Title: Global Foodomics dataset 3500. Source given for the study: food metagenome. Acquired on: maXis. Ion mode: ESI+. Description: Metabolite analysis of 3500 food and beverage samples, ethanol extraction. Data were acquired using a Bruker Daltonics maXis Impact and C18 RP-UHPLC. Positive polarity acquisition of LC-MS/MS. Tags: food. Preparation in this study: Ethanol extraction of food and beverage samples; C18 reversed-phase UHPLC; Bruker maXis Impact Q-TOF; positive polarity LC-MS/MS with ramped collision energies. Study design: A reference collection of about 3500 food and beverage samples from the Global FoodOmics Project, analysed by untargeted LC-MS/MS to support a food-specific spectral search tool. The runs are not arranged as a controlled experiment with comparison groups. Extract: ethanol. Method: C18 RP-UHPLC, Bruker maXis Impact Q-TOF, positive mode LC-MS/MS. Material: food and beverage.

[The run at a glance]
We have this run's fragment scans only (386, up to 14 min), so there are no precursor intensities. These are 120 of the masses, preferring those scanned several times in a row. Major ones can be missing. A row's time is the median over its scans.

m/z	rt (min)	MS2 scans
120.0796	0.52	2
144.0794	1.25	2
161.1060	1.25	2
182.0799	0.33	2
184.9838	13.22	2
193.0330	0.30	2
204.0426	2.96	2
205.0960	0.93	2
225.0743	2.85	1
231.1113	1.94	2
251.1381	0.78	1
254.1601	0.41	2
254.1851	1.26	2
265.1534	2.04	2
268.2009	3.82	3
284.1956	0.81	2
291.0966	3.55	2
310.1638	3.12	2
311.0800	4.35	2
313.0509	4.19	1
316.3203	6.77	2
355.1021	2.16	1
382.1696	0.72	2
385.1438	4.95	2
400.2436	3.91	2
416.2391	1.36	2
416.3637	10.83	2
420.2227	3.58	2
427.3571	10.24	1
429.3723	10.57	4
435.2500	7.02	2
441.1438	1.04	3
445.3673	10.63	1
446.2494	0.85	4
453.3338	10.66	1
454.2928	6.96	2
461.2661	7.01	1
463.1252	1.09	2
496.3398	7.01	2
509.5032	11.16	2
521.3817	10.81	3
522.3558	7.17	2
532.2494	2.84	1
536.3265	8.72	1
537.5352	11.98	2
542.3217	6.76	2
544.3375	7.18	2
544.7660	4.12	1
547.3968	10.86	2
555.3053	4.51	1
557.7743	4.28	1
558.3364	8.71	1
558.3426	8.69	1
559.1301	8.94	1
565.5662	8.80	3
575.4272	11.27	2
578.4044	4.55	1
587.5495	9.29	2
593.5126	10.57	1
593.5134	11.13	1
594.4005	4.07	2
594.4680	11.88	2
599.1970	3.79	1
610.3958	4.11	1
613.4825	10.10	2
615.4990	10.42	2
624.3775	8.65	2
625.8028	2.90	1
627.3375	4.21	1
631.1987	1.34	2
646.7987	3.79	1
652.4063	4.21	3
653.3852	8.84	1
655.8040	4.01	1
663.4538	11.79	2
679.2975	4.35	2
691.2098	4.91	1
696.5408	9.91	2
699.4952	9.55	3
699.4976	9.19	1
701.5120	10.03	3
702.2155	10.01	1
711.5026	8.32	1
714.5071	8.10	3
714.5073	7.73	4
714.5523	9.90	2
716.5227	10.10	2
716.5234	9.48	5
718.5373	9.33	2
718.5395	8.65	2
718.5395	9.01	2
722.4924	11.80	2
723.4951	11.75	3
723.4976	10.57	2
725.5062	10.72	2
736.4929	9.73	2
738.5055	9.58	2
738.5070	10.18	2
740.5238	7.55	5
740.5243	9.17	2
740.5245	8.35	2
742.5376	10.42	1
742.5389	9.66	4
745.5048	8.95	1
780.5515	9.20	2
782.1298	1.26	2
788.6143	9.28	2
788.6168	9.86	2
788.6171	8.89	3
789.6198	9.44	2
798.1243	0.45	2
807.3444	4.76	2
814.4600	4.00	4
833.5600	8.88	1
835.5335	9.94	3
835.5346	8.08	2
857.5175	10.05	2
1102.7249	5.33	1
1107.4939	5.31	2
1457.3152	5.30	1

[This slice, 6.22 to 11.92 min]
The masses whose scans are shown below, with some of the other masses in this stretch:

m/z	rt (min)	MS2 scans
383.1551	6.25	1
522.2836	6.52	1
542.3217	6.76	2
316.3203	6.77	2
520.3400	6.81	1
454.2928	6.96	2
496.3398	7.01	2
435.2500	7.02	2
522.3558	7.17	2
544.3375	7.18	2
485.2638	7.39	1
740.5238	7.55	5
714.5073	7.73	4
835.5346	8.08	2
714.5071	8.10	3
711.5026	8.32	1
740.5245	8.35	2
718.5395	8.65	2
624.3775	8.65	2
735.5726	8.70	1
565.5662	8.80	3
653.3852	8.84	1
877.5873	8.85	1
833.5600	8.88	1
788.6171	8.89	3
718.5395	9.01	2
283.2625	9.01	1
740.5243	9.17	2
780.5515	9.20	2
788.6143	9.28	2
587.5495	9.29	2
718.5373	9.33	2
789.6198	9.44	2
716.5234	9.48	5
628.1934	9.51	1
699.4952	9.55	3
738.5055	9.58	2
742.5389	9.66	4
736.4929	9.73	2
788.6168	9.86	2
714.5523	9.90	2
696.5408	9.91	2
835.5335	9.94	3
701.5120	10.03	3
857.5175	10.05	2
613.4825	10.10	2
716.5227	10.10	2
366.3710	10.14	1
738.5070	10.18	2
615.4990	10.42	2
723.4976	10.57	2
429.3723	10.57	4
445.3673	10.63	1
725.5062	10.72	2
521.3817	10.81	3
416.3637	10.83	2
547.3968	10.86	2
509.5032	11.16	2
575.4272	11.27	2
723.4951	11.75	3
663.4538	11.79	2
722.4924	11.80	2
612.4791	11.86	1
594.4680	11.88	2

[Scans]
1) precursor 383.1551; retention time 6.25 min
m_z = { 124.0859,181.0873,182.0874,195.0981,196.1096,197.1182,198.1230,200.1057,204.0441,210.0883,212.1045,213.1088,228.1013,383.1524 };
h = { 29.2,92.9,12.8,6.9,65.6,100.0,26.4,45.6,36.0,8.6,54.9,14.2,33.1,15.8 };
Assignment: Best ion formula, uncertain: C20H23N4O2S+. Estimated probability 0.78. Likely class: Benzene and substituted derivatives.
Peak assignments:
- 124.0859 C6H10N3+
- 200.1057 C13H14NO+ (C7H9N3OS lost)
- 212.1045 C14H14NO+ (C6H9N3OS lost)
- 383.1524 C20H23N4O2S+ (precursor)

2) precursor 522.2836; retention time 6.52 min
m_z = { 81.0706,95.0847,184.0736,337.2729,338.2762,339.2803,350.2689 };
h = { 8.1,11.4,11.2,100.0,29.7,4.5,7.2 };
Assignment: A weak lead: LPS 18:2, C24H44NO9P, [M+H]+. Estimated probability 0.58.
Peak assignments:
- 81.0706 C6H9+
- 95.0847 C7H11+
- 337.2729 C21H37O3+ (C3H8NO6P lost)
- 350.2689 C21H36NO3+ (C3H9O6P lost)

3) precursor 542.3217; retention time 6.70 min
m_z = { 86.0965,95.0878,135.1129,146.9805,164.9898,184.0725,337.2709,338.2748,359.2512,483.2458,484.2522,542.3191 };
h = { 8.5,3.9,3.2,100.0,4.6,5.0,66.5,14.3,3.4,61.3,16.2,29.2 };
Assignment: Ion C26H50NNaO7P+, likely [M+Na]+ of C26H50NO7P; structure open. Estimated probability 1.00.
Peak assignments:
- 86.0965 C5H12N+
- 146.9805 C2H5NaO4P+
- 164.9898 C2H7NaO5P+
- 483.2458 C23H41NaO7P+ (C3H9N lost)
- 542.3191 C26H50NNaO7P+ (precursor)

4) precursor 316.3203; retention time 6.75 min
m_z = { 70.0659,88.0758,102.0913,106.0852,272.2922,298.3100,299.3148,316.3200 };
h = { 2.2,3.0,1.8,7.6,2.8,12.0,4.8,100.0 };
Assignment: Composition C19H42NO2+; not identified further. Estimated probability 1.00.
Peak assignments:
- 272.2922 C17H38NO+ (C2H4O lost)
- 298.3100 C19H40NO+ (H2O lost)
- 316.3200 C19H42NO2+ (precursor)

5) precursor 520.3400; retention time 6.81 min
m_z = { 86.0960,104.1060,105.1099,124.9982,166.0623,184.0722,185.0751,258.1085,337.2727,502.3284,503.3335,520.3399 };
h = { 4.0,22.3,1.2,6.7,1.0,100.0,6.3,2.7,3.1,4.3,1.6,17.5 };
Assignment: Comes out with scan 3, and together they fit one molecule, C26H50NO7P, as [M+Na]+ there and [M+H]+ here. lysophosphatidylcholine; LPC 18:2; C26H50NO7P; [M+H]+. The chain is known only by its carbons and double bonds.
Peak assignments:
- 104.1060 C5H14NO+
- 124.9982 C2H6O4P+
- 502.3284 C26H49NO6P+ (H2O lost)
- 520.3399 C26H51NO7P+ (precursor)

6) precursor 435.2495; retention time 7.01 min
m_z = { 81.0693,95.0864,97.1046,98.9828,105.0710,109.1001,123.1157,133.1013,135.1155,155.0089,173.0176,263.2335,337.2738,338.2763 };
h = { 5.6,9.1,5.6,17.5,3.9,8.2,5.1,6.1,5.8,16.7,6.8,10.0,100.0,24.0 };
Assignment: A weak lead: LPA 18:2, C21H39O7P, [M+H]+. Estimated probability 0.57.
Peak assignments:
- 81.0693 C6H9+
- 95.0864 C7H11+
- 98.9828 H4O4P+
- 109.1001 C8H13+
- 123.1157 C9H15+
- 133.1013 C10H13+
- 135.1155 C10H15+
- 155.0089 C3H8O5P+
- 173.0176 C3H10O6P+
- 263.2335 C18H31O+ (C3H9O6P lost)
- 337.2738 C21H37O3+ (H3PO4 lost)

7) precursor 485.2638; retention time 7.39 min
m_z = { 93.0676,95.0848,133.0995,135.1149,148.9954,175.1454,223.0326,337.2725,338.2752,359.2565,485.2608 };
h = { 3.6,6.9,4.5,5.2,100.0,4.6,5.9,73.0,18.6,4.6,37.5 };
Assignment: [M+Na]+ of C23H43O7P; a weak lead is CCCCCC=CCC=CCCCCCCCC(=O)OCC(O)COP(=O)(O)OCC or something close to it. Estimated probability 0.52.
Peak assignments:
- 95.0848 C7H11+
- 148.9954 C2H7NaO4P+
- 359.2565 C21H36NaO3+ (C2H7O4P lost)
- 485.2608 C23H43NaO7P+ (precursor)
Chance of each structure for C23H43O7P [M+Na]+:
- CCCCCC=CCC=CCCCCCCCC(=O)OCC(O)COP(=O)(O)OCC (0.35)
- CCCCCC=CCC=CCCCCCCCC(=O)OCC(O)COP(=O)(OC)OC (in silico) (0.07)
- something else (0.58)

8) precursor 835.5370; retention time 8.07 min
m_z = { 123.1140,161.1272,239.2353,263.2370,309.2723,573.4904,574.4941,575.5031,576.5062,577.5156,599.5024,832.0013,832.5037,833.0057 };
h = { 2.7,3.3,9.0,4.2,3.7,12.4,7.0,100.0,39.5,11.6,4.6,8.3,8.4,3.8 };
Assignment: A weak lead: PI 34:2, C43H79O13P, [M+H]+. Estimated probability 0.61.
Peak assignments:
- 239.2353 C16H31O+
- 263.2370 C18H31O+
- 573.4904 C34H70O4P+
- 575.5031 C37H67O4+
- 577.5156 C37H69O4+
- 599.5024 C39H67O4+

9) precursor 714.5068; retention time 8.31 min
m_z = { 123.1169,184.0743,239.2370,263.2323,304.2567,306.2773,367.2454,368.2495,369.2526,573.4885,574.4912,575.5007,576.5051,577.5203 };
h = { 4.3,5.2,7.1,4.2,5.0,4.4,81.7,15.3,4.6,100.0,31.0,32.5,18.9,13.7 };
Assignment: Best ion formula, uncertain: C39H73NO8P+. This scan alone may not settle the call. Estimated probability 0.78.
Peak assignments:
- 123.1169 C9H15+
- 239.2370 C16H31O+
- 263.2323 C18H31O+
- 306.2773 C20H36NO+
- 367.2454 C21H35O5+
- 573.4885 C37H65O4+ (C2H8NO4P lost)
- 575.5007 C37H67O4+ (C2H6NO4P lost)
- 577.5203 C37H69O4+ (C2H4NO4P lost)

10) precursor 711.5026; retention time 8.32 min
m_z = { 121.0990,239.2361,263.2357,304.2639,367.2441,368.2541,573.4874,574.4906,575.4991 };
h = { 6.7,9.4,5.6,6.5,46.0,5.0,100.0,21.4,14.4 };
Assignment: Best ion formula, uncertain: C37H73N2NaO7P+. This ion alone may not settle the call. Estimated probability 0.64.
Peak assignments:
- 239.2361 C16H31O+
- 263.2357 C18H31O+
- 304.2639 C20H34NO+

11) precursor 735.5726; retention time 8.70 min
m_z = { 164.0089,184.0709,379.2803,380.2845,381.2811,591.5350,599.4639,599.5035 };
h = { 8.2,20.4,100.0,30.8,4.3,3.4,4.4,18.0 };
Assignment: Composition C42H80NaO8+; not identified further. Estimated probability 0.95.
Peak assignments:
- 381.2811 C19H41O7+
- 599.5035 C39H67O4+

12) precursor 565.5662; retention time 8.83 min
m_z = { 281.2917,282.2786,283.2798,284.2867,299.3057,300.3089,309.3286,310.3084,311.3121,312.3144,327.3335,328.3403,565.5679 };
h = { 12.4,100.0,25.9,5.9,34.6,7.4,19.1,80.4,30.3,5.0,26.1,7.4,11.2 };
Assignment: [M+H]+ of C36H72N2O2; a weak lead is N-[2-(hexadecanoylamino)ethyl]octadecanamide, CCCCCCCCCCCCCCCCCC(=O)NCCNC(=O)CCCCCCCCCCCCCCC or something close to it. Estimated probability 0.52.
Peak assignments:
- 281.2917 C18H37N2+
- 282.2786 C18H36NO+
- 299.3057 C18H39N2O+
- 310.3084 C20H40NO+
- 327.3335 C20H43N2O+
- 565.5679 C36H73N2O2+ (precursor)
Chance of each structure for C36H72N2O2 [M+H]+:
- N-[2-(hexadecanoylamino)ethyl]octadecanamide, CCCCCCCCCCCCCCCCCC(=O)NCCNC(=O)CCCCCCCCCCCCCCC (0.43)
- something else (0.57)

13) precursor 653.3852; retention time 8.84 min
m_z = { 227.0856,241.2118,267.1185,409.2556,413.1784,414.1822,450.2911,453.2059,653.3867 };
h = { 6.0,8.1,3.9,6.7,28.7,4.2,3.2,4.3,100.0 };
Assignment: Ion C33H58NaO11+, likely [M+Na]+ of C33H58O11; structure open. Estimated probability 0.90.
Peak assignments:
- 241.2118 C15H29O2+
- 453.2059 C21H34NaO9+
- 653.3867 C33H58NaO11+ (precursor)

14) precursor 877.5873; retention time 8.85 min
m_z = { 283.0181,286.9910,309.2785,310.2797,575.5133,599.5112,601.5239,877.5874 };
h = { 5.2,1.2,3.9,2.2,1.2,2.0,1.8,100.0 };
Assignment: Ion C44H86NaO15+, likely [M+Na]+ of C44H86O15; structure open. This ion alone may not settle the call. Estimated probability 0.70.
Peak assignments:
- 309.2785 C20H37O2+
- 575.5133 C34H71O6+
- 877.5874 C44H86NaO15+ (precursor)

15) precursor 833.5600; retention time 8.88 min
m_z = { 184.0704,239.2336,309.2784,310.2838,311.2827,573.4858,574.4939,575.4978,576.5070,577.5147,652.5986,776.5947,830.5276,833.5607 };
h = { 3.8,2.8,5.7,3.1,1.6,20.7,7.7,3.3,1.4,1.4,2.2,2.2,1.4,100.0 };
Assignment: Ion C42H82NaO14+, likely [M+Na]+ of C42H82O14; structure open. This ion alone may not settle the call. Estimated probability 0.76.
Peak assignments:
- 239.2336 C16H31O+
- 309.2784 C20H37O2+
- 573.4858 C35H66NaO4+
- 833.5607 C42H82NaO14+ (precursor)

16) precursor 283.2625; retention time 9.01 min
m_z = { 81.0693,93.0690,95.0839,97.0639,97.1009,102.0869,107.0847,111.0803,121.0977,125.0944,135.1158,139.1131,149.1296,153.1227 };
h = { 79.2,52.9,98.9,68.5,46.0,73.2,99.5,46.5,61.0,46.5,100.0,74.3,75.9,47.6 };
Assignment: Ion C18H35O2+, likely [M+H]+ of C18H34O2; structure open. Estimated probability 0.82.
Peak assignments:
- 81.0693 C6H9+
- 93.0690 C7H9+
- 95.0839 C7H11+ (C11H24O2 lost)
- 97.0639 C6H9O+ (C12H26O lost)
- 97.1009 C7H13+ (C11H22O2 lost)
- 107.0847 C8H11+
- 111.0803 C7H11O+ (C11H24O lost)
- 125.0944 C8H13O+ (C10H22O lost)
- 135.1158 C10H15+
- 149.1296 C11H17+

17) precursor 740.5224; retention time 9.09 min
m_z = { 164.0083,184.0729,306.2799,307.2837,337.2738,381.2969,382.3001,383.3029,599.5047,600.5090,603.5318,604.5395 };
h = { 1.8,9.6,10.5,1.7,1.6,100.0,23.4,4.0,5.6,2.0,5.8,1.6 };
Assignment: Best ion formula, uncertain: C41H75NO8P+. This scan alone may not settle the call. Estimated probability 0.88.
Peak assignments:
- 306.2799 C20H36NO+
- 381.2969 C23H41O4+
- 603.5318 C39H71O4+ (C2H4NO4P lost)

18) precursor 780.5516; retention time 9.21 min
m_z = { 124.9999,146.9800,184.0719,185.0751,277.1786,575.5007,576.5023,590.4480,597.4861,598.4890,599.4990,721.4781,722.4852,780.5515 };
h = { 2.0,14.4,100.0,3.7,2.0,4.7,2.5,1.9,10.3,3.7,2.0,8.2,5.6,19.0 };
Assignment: Best ion formula, uncertain: C42H80NNaO8P+. Estimated probability 0.62.
Peak assignments:
- 146.9800 C2H5NaO4P+
- 721.4781 C39H71NaO8P+ (C3H9N lost)
- 780.5515 C42H80NNaO8P+ (precursor)

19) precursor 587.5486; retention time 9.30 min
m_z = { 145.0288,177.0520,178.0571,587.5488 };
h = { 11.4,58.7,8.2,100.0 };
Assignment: Best ion formula, uncertain: C38H71N2O2+. This scan alone may not settle the call.

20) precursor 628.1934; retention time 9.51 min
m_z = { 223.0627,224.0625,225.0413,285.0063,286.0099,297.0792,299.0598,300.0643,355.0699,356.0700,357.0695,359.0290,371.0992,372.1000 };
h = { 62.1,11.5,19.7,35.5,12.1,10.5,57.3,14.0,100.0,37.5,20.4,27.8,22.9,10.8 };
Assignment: Likely siloxane background ion. Estimated probability 0.95.

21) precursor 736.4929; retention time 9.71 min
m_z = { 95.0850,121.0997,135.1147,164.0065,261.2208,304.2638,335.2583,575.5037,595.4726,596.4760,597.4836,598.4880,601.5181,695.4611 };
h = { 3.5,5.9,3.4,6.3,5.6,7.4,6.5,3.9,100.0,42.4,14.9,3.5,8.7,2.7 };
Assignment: PE 36:6, C41H70NO8P, [M+H]+; phosphatidylethanolamine by its class-specific fragments.
Peak assignments:
- 121.0997 C9H13+
- 261.2208 C18H29O+
- 304.2638 C20H34NO+
- 595.4726 C39H63O4+ (C2H8NO4P lost)
- 597.4836 C39H65O4+ (C2H6NO4P lost)
- 601.5181 C39H69O4+ (C2H2NO4P lost)

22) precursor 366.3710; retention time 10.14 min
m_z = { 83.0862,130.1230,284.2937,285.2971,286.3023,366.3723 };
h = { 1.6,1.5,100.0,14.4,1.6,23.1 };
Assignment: [M+H]+ of C24H47NO; a weak lead is N-cyclohexyloctadecanamide, CCCCCCCCCCCCCCCCCC(=O)NC1CCCCC1 or something close to it. Estimated probability 0.66.
Peak assignments:
- 284.2937 C18H38NO+ (C6H10 lost)
- 366.3723 C24H48NO+ (precursor)

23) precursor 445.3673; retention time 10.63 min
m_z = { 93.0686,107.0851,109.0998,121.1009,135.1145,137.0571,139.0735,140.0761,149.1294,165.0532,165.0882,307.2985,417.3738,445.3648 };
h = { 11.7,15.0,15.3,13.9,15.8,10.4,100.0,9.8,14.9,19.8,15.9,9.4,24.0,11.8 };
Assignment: Composition C29H49O3+; not identified further. Estimated probability 0.98.
Peak assignments:
- 93.0686 C7H9+
- 107.0851 C8H11+
- 109.0998 C8H13+
- 121.1009 C9H13+
- 135.1145 C10H15+
- 137.0571 C8H9O2+
- 139.0735 C8H11O2+
- 149.1294 C11H17+
- 165.0532 C9H9O3+
- 165.0882 C10H13O2+
- 307.2985 C21H39O+ (C8H10O2 lost)
- 417.3738 C28H49O2+ (CO lost)
- 445.3648 C29H49O3+ (precursor)
Chance of each structure for C29H48O3 [M+H]+:
- Cc1c(C)c2c(c(C=O)c1O)CCC(C)(CCCC(C)CCCC(C)CCCC(C)C)O2 (0.08)
- CC(=CCC1=C(C)C(=O)C2(C)OC2(C)C1=O)CCCC(C)CCCC(C)CCCC(C)C (0.04)
- something else (0.88)

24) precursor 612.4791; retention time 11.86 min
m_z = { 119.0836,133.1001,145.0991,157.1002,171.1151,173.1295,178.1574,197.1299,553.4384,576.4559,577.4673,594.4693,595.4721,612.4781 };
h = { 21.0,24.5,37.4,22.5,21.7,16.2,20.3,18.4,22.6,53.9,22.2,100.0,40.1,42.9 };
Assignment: Formula C35H65NO7 ([M+H]+), rings plus double bonds: 4. No structure assigned.
Peak assignments:
- 119.0836 C9H11+
- 133.1001 C10H13+
- 145.0991 C11H13+
- 157.1002 C12H13+
- 171.1151 C13H15+
- 173.1295 C13H17+
- 178.1574 C12H20N+
- 197.1299 C15H17+
- 553.4384 C33H61O6+ (C2H5NO lost)
- 576.4559 C35H62NO5+ (2 H2O lost)
- 594.4693 C35H64NO6+ (H2O lost)
- 612.4781 C35H66NO7+ (precursor)

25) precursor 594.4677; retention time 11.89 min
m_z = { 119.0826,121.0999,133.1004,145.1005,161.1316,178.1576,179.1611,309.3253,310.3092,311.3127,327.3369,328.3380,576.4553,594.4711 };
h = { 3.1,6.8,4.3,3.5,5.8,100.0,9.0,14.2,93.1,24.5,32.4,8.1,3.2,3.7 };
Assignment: Best ion formula, uncertain: C33H65NNaO6+. This ion alone may not settle the call. Estimated probability 0.57.
Peak assignments:
- 121.0999 C9H13+
- 133.1004 C10H13+
- 161.1316 C12H17+
- 178.1576 C12H20N+
- 310.3092 C20H40NO+
- 594.4711 C33H65NNaO6+ (precursor)

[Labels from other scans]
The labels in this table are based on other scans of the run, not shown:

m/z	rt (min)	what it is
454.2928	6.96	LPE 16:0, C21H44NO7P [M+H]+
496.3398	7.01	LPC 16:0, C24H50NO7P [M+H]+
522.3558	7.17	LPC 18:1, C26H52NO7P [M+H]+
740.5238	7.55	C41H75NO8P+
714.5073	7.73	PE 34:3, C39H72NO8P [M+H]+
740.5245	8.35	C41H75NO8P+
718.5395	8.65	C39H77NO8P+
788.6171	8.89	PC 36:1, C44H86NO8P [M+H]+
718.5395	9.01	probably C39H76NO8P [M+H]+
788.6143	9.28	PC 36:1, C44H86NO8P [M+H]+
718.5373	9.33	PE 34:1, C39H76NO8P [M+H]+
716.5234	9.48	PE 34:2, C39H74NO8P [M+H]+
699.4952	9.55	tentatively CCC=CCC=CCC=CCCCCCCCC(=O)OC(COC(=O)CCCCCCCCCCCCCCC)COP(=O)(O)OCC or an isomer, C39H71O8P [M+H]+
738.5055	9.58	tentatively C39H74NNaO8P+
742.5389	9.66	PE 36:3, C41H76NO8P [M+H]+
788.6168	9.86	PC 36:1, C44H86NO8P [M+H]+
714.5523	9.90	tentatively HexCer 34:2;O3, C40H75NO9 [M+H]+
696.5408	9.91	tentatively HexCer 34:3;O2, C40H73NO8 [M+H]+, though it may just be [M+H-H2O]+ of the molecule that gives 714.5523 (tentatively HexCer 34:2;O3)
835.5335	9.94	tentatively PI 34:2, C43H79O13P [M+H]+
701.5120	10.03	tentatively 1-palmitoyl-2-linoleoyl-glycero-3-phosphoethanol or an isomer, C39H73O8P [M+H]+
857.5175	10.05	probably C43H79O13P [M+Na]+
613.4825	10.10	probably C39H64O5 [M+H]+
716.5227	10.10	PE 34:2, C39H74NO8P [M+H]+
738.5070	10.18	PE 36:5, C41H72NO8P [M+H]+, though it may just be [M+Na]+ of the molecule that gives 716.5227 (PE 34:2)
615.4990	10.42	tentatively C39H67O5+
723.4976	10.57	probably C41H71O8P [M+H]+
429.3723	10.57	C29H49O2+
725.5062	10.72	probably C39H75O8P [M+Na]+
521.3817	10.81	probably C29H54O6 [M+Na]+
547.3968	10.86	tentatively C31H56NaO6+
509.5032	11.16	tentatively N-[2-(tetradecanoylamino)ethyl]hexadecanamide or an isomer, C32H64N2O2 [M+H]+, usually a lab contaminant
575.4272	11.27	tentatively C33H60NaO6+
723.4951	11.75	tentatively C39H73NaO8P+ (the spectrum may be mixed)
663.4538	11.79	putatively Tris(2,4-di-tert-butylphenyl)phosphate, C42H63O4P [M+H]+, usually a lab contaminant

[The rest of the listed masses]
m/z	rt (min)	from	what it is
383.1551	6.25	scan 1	tentatively C20H23N4O2S+
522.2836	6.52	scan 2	tentatively LPS 18:2, C24H44NO9P [M+H]+
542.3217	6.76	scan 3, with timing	probably [M+Na]+ of the molecule that gives 520.3400 (LPC 18:2)
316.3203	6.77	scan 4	C19H42NO2+
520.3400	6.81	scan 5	LPC 18:2, C26H50NO7P [M+H]+
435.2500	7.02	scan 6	tentatively LPA 18:2, C21H39O7P [M+H]+
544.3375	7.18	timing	probably [M+Na]+ of the molecule that gives 522.3558 (LPC 18:1)
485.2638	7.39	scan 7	tentatively CCCCCC=CCC=CCCCCCCCC(=O)OCC(O)COP(=O)(O)OCC or an isomer, C23H43O7P [M+Na]+
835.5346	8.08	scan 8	tentatively PI 34:2, C43H79O13P [M+H]+
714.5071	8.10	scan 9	tentatively C39H73NO8P+
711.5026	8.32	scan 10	tentatively C37H73N2NaO7P+
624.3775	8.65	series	probably an ethoxylated polymer, one of a series 44.026 Da apart in neutral mass
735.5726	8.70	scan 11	C42H80NaO8+
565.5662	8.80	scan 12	tentatively N-[2-(hexadecanoylamino)ethyl]octadecanamide or an isomer, C36H72N2O2 [M+H]+, usually a lab contaminant
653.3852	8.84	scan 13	probably C33H58O11 [M+Na]+
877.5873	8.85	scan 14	probably C44H86O15 [M+Na]+
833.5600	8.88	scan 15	probably C42H82O14 [M+Na]+
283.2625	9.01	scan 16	probably C18H34O2 [M+H]+
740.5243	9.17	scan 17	tentatively C41H75NO8P+
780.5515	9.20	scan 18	tentatively C42H80NNaO8P+
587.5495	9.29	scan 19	tentatively C38H71N2O2+
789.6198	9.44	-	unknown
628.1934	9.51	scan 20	probably a siloxane background ion
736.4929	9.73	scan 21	PE 36:6, C41H70NO8P [M+H]+
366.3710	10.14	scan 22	tentatively N-cyclohexyloctadecanamide or an isomer, C24H47NO [M+H]+, usually a lab contaminant
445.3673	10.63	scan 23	C29H49O3+
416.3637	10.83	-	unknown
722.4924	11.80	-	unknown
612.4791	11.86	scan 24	probably C35H65NO7 [M+H]+
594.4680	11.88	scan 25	tentatively C33H65NNaO6+

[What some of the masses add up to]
- At 6.81 min, 2 masses probably come from one molecule, LPC 18:2 (C26H50NO7P): 520.3400 [M+H]+ and 542.3217 [M+Na]+.
- At 7.17 min, 2 masses probably come from one molecule, LPC 18:1 (C26H52NO7P): 522.3558 [M+H]+ and 544.3375 [M+Na]+.